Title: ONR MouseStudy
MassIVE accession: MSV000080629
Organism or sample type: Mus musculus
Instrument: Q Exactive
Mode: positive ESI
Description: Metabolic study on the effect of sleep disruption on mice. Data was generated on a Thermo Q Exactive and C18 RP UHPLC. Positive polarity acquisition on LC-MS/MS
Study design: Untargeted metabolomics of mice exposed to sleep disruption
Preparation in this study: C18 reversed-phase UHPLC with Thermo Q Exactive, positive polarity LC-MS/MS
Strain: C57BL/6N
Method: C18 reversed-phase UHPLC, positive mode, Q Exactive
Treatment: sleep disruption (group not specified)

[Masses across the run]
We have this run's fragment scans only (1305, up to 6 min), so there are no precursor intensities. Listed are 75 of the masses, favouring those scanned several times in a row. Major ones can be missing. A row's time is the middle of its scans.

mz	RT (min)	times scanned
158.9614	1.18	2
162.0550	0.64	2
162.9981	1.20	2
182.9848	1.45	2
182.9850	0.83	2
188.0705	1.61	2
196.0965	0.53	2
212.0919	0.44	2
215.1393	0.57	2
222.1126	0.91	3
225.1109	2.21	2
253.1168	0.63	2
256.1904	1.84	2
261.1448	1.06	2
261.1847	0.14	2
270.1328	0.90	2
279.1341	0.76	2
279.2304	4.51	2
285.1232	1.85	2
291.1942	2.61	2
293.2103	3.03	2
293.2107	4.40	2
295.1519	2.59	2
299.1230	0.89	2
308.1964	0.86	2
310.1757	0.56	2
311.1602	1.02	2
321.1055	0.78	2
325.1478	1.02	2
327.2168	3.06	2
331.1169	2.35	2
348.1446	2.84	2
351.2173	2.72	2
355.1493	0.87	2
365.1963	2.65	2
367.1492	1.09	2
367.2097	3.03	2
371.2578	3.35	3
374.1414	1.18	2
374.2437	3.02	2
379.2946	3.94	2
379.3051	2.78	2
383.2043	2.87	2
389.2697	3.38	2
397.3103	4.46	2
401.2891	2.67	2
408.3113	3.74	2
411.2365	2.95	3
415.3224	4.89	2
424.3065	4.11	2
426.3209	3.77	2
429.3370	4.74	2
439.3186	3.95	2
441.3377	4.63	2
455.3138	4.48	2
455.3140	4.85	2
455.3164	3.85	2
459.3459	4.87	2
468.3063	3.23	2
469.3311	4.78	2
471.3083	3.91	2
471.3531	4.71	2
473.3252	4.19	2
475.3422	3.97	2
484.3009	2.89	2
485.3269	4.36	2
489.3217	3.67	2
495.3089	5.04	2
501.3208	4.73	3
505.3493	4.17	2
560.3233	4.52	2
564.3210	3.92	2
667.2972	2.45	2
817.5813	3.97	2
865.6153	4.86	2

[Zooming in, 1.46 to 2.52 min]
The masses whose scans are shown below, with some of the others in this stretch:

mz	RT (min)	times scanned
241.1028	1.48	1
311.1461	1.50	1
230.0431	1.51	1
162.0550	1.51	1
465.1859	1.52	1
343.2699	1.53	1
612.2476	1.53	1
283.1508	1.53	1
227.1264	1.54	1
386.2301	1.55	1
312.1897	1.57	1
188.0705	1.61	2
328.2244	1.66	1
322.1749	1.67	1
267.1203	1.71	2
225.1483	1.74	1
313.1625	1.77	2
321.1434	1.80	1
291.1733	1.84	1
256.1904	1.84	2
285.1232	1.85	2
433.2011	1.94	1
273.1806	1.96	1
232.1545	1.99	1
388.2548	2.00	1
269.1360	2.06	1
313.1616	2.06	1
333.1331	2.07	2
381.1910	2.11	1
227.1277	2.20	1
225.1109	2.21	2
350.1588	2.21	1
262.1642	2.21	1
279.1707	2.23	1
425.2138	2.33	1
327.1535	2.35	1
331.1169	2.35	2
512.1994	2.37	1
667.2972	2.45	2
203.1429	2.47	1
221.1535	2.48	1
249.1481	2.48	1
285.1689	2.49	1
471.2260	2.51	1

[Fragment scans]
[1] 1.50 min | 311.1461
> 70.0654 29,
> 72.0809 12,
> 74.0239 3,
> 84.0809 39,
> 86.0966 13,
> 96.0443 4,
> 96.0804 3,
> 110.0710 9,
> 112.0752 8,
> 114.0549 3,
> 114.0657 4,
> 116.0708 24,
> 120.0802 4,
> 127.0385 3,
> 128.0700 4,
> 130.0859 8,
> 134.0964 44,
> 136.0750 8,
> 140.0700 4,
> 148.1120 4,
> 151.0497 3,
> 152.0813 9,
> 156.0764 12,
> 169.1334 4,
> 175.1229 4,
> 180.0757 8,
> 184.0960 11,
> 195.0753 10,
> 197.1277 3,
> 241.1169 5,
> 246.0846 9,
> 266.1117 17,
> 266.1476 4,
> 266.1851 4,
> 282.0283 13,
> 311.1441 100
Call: Tentative composition C12H19N6O4+. The call may need more than this one scan.
Peak formulas, by exact mass: 70.0654 C4H8N+; 72.0809 C4H10N+; 74.0239 C2H4NO2+; 84.0809 C5H10N+; 86.0966 C5H12N+; 96.0443 C5H6NO+; 96.0804 C6H10N+; 110.0710 C5H8N3+; 112.0752 C6H10NO+; 114.0549 C5H8NO2+; 114.0657 C4H8N3O+; 116.0708 C5H10NO2+; 120.0802 C8H10N+; 127.0385 C6H7O3+; 128.0700 C6H10NO2+; 130.0859 C6H12NO2+; 134.0964 C9H12N+; 136.0750 C8H10NO+; 140.0700 C7H10NO2+; 151.0497 C7H7N2O2+; 152.0813 C7H10N3O+; 156.0764 C6H10N3O2+; 169.1334 C9H17N2O+; 184.0960 C9H14NO3+; 197.1277 C10H17N2O2+; 246.0846 C10H10N6O2+•; 266.1117 C10H14N6O3+•; 311.1441 precursor

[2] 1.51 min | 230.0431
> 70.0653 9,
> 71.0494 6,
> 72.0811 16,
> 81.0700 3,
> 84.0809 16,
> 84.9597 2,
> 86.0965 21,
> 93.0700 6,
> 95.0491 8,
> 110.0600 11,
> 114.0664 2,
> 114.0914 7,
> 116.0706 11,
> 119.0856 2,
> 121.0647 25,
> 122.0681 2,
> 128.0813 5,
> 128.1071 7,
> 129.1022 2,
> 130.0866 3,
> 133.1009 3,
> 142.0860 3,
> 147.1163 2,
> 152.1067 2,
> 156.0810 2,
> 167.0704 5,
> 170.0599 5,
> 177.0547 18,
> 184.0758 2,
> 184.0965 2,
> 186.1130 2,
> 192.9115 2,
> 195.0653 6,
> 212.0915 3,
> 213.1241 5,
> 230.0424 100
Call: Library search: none. Formula: undetermined. Small ions: 116.0706 C5H10NO2+, 72.0811 C4H10N+, 71.0494 C4H7O+, 70.0653 C4H8N+. Commonly read as 70.0653 (proline immonium), though other structures fit.

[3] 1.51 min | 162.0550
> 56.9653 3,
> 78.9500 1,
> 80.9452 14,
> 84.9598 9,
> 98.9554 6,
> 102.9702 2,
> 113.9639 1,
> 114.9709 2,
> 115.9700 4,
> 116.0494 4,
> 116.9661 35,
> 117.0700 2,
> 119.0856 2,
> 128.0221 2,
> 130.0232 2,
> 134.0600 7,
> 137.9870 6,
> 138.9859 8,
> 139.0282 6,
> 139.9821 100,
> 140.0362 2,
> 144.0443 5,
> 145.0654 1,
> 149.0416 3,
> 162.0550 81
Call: The ion is C9H8NO2+. May be an in-source fragment. Much of the strong signal is not assigned to this ion.

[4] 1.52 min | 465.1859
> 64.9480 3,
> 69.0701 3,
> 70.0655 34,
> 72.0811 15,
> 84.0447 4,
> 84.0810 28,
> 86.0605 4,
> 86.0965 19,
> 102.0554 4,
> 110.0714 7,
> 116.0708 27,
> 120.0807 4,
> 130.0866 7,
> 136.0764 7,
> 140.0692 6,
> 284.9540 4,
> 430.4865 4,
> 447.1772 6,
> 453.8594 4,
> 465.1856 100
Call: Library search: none. Ranked ion formulas (unconfirmed): C22H29N2O9+ 0.77. Top candidate: [M+H]+ of C22H28N2O9. Under C22H29N2O9+: assigned ions: 447.1772 C22H27N2O8+, 136.0764 C8H10NO+, 130.0866 C6H12NO2+, 120.0807 C8H10N+, 116.0708 C5H10NO2+, 102.0554 C4H8NO2+, 86.0965 C5H12N+, 86.0605 C4H8NO+, 84.0810 C5H10N+, 84.0447 C4H6NO+, 72.0811 C4H10N+, 70.0655 C4H8N+, 69.0701 C5H9+. Mass differences fit H2O to 447.1772.

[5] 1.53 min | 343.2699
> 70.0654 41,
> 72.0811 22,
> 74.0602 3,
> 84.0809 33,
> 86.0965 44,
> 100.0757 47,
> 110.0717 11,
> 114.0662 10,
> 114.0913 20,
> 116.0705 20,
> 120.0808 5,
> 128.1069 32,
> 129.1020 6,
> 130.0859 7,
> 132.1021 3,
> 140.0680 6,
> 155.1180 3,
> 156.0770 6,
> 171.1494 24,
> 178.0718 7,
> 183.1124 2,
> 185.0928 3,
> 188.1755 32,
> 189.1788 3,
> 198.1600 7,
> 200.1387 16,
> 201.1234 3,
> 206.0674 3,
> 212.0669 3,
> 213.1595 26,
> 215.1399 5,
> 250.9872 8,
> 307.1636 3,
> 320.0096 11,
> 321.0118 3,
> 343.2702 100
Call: C17H35N4O3+; most likely C17H34N4O3 as [M+H]+. No structure assigned.
Peak formulas, by exact mass: 70.0654 C4H8N+; 72.0811 C4H10N+; 74.0602 C3H8NO+; 84.0809 C5H10N+; 86.0965 C5H12N+; 100.0757 C5H10NO+; 110.0717 C5H8N3+; 114.0662 C4H8N3O+; 114.0913 C6H12NO+; 116.0705 C5H10NO2+; 120.0808 C8H10N+; 128.1069 C7H14NO+; 129.1020 C6H13N2O+; 130.0859 C6H12NO2+; 132.1021 C6H14NO2+; 155.1180 C8H15N2O+; 156.0770 C6H10N3O2+; 171.1494 C9H19N2O+; 183.1124 C9H15N2O2+; 185.0928 C8H13N2O3+; 188.1755 C9H22N3O+; 198.1600 C10H20N3O+; 200.1387 C9H18N3O2+; 201.1234 C9H17N2O3+; 213.1595 C11H21N2O2+; 215.1399 C10H19N2O3+; 343.2702 precursor

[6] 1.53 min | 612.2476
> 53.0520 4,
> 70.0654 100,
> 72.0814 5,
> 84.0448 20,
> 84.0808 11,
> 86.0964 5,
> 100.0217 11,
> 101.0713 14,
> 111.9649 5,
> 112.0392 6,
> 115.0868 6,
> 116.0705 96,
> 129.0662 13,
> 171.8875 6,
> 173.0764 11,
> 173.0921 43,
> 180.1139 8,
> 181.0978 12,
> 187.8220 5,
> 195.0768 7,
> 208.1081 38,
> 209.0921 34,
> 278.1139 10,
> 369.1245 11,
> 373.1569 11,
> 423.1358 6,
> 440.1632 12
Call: C25H38N7O9S+; most likely C25H37N7O9S as [M+H]+. No structure assigned.
Peak formulas, by exact mass: 70.0654 C4H8N+; 72.0814 C4H10N+; 84.0448 C4H6NO+; 84.0808 C5H10N+; 86.0964 C5H12N+; 100.0217 C4H6NS+; 101.0713 C4H9N2O+; 112.0392 C5H6NO2+; 115.0868 C5H11N2O+; 116.0705 C5H10NO2+; 129.0662 C5H9N2O2+; 173.0921 C7H13N2O3+; 180.1139 C9H14N3O+; 181.0978 C9H13N2O2+; 195.0768 C9H11N2O3+; 208.1081 C10H14N3O2+; 209.0921 C10H13N2O3+; 440.1632 C23H26N3O4S+

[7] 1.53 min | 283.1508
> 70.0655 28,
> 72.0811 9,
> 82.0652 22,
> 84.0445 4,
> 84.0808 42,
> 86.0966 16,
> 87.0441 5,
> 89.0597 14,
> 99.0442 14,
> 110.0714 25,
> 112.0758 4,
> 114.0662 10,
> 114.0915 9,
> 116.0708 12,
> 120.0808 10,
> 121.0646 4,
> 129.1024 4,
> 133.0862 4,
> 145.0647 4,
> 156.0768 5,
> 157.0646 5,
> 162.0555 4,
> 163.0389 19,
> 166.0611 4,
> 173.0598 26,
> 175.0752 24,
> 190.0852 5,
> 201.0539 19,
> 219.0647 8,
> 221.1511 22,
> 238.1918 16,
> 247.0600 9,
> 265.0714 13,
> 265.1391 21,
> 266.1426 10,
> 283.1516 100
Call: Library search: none. Formula: undetermined. Small ions: 133.0862 C6H13O3+, 129.1024 C6H13N2O+, 116.0708 C5H10NO2+, 114.0915 C6H12NO+, 99.0442 C5H7O2+, 89.0597 C4H9O2+, 87.0441 C4H7O2+, 86.0966 C5H12N+, 84.0808 C5H10N+, 82.0652 C5H8N+, 72.0811 C4H10N+, 70.0655 C4H8N+. Commonly read as 89.0597 (polyethylene glycol unit), 86.0966 (leucine or isoleucine immonium), 84.0808 (lysine or pipecolate immonium), though other structures fit.

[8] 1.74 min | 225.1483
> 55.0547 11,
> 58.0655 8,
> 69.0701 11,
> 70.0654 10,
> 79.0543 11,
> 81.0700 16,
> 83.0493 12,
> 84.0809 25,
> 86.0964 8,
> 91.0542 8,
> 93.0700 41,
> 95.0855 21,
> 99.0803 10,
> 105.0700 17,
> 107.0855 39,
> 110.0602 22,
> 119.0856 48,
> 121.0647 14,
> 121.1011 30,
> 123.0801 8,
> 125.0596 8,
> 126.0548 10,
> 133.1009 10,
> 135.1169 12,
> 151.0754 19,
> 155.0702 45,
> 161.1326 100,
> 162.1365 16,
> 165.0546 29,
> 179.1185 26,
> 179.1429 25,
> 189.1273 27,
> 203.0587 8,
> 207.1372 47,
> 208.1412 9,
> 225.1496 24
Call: The ion is best explained as C13H21O3+.
Peak formulas, by exact mass: 55.0547 C4H7+; 69.0701 C5H9+; 79.0543 C6H7+; 81.0700 C6H9+; 83.0493 C5H7O+; 91.0542 C7H7+; 93.0700 C7H9+; 95.0855 C7H11+; 99.0803 C6H11O+; 105.0700 C8H9+; 107.0855 C8H11+; 119.0856 C9H11+; 121.0647 C8H9O+; 123.0801 C8H11O+; 125.0596 C7H9O2+; 133.1009 C10H13+; 135.1169 C10H15+; 151.0754 C9H11O2+; 155.0702 C8H11O3+; 161.1326 C12H17+; 179.1429 C12H19O+; 189.1273 C13H17O+; 207.1372 C13H19O2+; 225.1496 precursor

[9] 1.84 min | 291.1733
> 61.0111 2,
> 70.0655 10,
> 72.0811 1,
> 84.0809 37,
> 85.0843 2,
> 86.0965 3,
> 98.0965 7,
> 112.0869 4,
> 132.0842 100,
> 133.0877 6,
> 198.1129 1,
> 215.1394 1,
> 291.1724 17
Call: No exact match. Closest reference: Met-Leu, CSCCC(N)C(=O)NC(CC(C)C)C(=O)O ([M+H]+ 263.1424), shifted by +28.0313 (+C2H4). Likely C13H26N2O3S, observed as [M+H]+. The formula is firmer than the structure.
Peak formulas, by exact mass: 61.0111 C2H5S+; 70.0655 C4H8N+; 84.0809 C5H10N+; 86.0965 C5H12N+; 98.0965 C6H12N+; 132.0842 C6H14NS+; 198.1129 C10H16NO3+; 215.1394 C10H19N2O3+; 291.1724 precursor

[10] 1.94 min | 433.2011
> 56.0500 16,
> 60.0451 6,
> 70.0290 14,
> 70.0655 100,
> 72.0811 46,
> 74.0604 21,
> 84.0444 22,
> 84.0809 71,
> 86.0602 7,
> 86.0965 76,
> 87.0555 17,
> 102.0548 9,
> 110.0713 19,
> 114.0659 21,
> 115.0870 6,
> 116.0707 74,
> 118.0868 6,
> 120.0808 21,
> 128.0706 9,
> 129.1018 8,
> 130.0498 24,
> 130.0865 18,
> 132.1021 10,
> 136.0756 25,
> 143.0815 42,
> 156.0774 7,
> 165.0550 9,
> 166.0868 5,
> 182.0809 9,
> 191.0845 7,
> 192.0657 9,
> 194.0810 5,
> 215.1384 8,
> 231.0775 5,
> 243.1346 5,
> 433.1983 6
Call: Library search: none. Formula: undetermined. Small ions: 143.0815 C6H11N2O2+, 132.1021 C6H14NO2+, 130.0865 C6H12NO2+, 130.0498 C5H8NO3+, 120.0808 C8H10N+, 118.0868 C5H12NO2+, 116.0707 C5H10NO2+, 115.0870 C5H11N2O+, 114.0659 C4H8N3O+, 102.0548 C4H8NO2+, 87.0555 C3H7N2O+, 86.0965 C5H12N+, 86.0602 C4H8NO+, 84.0809 C5H10N+, 84.0444 C4H6NO+, 74.0604 C3H8NO+, 72.0811 C4H10N+, 70.0655 C4H8N+, 70.0290 C3H4NO+, 60.0451 C2H6NO+, 56.0500 C3H6N+. Commonly read as 120.0808 (phenylalanine immonium), 86.0965 (leucine or isoleucine immonium), 84.0809 (lysine or pipecolate immonium), though other structures fit.

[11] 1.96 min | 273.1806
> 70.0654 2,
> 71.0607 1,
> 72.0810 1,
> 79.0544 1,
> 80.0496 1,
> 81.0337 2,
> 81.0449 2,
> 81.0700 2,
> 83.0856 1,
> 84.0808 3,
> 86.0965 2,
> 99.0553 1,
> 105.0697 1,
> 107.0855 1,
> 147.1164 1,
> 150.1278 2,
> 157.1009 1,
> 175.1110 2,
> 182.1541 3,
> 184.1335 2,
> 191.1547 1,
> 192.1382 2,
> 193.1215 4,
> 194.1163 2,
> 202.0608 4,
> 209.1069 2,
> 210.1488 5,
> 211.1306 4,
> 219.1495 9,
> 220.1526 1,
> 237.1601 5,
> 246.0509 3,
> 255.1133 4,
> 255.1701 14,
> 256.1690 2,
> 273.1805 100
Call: C13H25N2O4+; most likely C13H24N2O4 as [M+H]+. No structure assigned.
Peak formulas, by exact mass: 70.0654 C4H8N+; 71.0607 C3H7N2+; 72.0810 C4H10N+; 79.0544 C6H7+; 80.0496 C5H6N+; 81.0337 C5H5O+; 81.0449 C4H5N2+; 81.0700 C6H9+; 83.0856 C6H11+; 84.0808 C5H10N+; 86.0965 C5H12N+; 99.0553 C4H7N2O+; 105.0697 C8H9+; 107.0855 C8H11+; 147.1164 C11H15+; 150.1278 C10H16N+; 157.1009 C12H13+; 175.1110 C12H15O+; 182.1541 C11H20NO+; 184.1335 C10H18NO2+; 191.1547 C12H19N2+; 192.1382 C12H18NO+; 193.1215 C12H17O2+; 210.1488 C12H20NO2+; 219.1495 C13H19N2O+; 237.1601 C13H21N2O2+; 255.1701 C13H23N2O3+; 273.1805 precursor

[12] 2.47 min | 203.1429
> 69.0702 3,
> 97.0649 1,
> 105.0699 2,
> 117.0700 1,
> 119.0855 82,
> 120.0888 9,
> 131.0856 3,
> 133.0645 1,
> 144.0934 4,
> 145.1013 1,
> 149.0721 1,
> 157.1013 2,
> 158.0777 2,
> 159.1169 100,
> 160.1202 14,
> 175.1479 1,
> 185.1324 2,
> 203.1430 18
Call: The ion is C14H19O+.
Peak formulas, by exact mass: 119.0855 C9H11+; 159.1169 C12H15+; 203.1430 precursor

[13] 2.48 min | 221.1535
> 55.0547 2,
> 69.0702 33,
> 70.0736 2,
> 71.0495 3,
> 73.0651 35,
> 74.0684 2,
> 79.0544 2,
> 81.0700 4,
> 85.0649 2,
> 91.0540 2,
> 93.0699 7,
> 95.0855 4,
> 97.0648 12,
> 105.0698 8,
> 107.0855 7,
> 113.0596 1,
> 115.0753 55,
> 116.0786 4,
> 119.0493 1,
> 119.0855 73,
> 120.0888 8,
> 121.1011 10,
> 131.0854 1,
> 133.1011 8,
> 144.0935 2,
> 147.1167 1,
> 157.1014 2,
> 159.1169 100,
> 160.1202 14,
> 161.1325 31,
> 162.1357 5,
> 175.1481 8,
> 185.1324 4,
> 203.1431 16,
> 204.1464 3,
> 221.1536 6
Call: The ion is C14H21O2+.
Peak formulas, by exact mass: 69.0702 C5H9+; 73.0651 C4H9O+; 81.0700 C6H9+; 93.0699 C7H9+; 95.0855 C7H11+; 97.0648 C6H9O+; 105.0698 C8H9+; 107.0855 C8H11+; 115.0753 C6H11O2+; 119.0855 C9H11+; 133.1011 C10H13+; 159.1169 C12H15+; 161.1325 C12H17+; 175.1481 C13H19+; 203.1431 C14H19O+; 221.1536 precursor

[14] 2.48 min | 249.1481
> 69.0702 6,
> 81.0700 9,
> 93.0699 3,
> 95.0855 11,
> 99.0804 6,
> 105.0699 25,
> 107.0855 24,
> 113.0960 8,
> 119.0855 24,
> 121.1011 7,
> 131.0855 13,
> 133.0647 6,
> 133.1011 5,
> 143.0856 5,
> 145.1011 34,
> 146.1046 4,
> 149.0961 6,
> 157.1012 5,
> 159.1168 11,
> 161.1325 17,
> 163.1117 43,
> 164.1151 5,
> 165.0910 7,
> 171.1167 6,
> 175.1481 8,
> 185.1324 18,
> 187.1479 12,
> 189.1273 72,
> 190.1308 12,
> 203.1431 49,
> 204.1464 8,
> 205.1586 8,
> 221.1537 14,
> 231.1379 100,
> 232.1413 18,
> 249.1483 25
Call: The ion is C15H21O3+. Class: Prenol lipids.
Peak formulas, by exact mass: 69.0702 C5H9+; 81.0700 C6H9+; 95.0855 C7H11+; 99.0804 C6H11O+; 105.0699 C8H9+; 107.0855 C8H11+; 113.0960 C7H13O+; 119.0855 C9H11+; 131.0855 C10H11+; 133.0647 C9H9O+; 133.1011 C10H13+; 143.0856 C11H11+; 145.1011 C11H13+; 149.0961 C10H13O+; 157.1012 C12H13+; 159.1168 C12H15+; 161.1325 C12H17+; 163.1117 C11H15O+; 165.0910 C10H13O2+; 171.1167 C13H15+; 175.1481 C13H19+; 185.1324 C14H17+; 187.1479 C14H19+; 189.1273 C13H17O+; 203.1431 C14H19O+; 205.1586 C14H21O+; 221.1537 C14H21O2+; 231.1379 C15H19O2+; 249.1483 precursor

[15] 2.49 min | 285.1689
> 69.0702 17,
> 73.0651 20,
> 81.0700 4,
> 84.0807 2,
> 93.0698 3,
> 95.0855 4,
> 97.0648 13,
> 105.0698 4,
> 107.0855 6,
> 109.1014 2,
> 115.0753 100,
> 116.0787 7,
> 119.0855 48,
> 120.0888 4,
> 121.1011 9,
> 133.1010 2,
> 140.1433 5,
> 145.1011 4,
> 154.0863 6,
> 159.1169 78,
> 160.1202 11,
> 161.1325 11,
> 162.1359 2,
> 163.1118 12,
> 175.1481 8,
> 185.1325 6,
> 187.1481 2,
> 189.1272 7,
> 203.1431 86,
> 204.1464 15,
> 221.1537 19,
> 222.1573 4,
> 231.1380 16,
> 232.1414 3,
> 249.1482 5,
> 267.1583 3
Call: The ion is C15H25O5+.
Peak formulas, by exact mass: 69.0702 C5H9+; 73.0651 C4H9O+; 97.0648 C6H9O+; 107.0855 C8H11+; 115.0753 C6H11O2+; 119.0855 C9H11+; 145.1011 C11H13+; 159.1169 C12H15+; 161.1325 C12H17+; 163.1118 C11H15O+; 175.1481 C13H19+; 185.1325 C14H17+; 189.1272 C13H17O+; 203.1431 C14H19O+; 221.1537 C14H21O2+; 231.1380 C15H19O2+; 249.1482 C15H21O3+

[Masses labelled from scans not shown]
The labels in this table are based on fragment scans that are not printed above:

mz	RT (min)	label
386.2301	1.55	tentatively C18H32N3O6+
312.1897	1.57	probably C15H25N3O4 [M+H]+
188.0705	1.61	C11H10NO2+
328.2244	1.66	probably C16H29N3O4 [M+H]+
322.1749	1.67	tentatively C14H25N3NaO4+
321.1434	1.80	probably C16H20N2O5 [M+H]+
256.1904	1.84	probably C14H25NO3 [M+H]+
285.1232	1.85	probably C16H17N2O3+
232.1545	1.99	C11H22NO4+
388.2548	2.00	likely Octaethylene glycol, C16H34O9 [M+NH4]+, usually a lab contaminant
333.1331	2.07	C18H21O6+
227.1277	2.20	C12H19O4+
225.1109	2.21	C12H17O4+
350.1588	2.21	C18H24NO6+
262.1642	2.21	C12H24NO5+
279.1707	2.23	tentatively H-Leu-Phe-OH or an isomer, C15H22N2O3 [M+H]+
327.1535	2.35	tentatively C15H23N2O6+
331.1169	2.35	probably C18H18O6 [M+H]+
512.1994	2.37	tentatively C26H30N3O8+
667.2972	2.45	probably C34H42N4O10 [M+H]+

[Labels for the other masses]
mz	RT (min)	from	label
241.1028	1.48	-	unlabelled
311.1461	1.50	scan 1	tentatively C12H19N6O4+
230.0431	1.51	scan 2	unlabelled
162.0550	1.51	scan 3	probably C9H8NO2+ (the spectrum may be mixed)
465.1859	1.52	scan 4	unlabelled
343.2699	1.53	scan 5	probably C17H34N4O3 [M+H]+
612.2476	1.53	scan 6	probably C25H37N7O9S [M+H]+
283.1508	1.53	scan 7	unlabelled
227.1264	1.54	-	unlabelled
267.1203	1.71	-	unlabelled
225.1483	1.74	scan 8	C13H21O3+
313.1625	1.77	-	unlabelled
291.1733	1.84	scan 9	probably C13H26N2O3S [M+H]+
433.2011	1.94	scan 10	unlabelled
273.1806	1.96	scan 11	probably C13H24N2O4 [M+H]+
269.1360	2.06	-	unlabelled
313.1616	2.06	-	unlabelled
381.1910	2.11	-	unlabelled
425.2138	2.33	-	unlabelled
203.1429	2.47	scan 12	C14H19O+
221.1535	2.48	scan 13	C14H21O2+
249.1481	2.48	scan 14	C15H21O3+
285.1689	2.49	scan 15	C15H25O5+
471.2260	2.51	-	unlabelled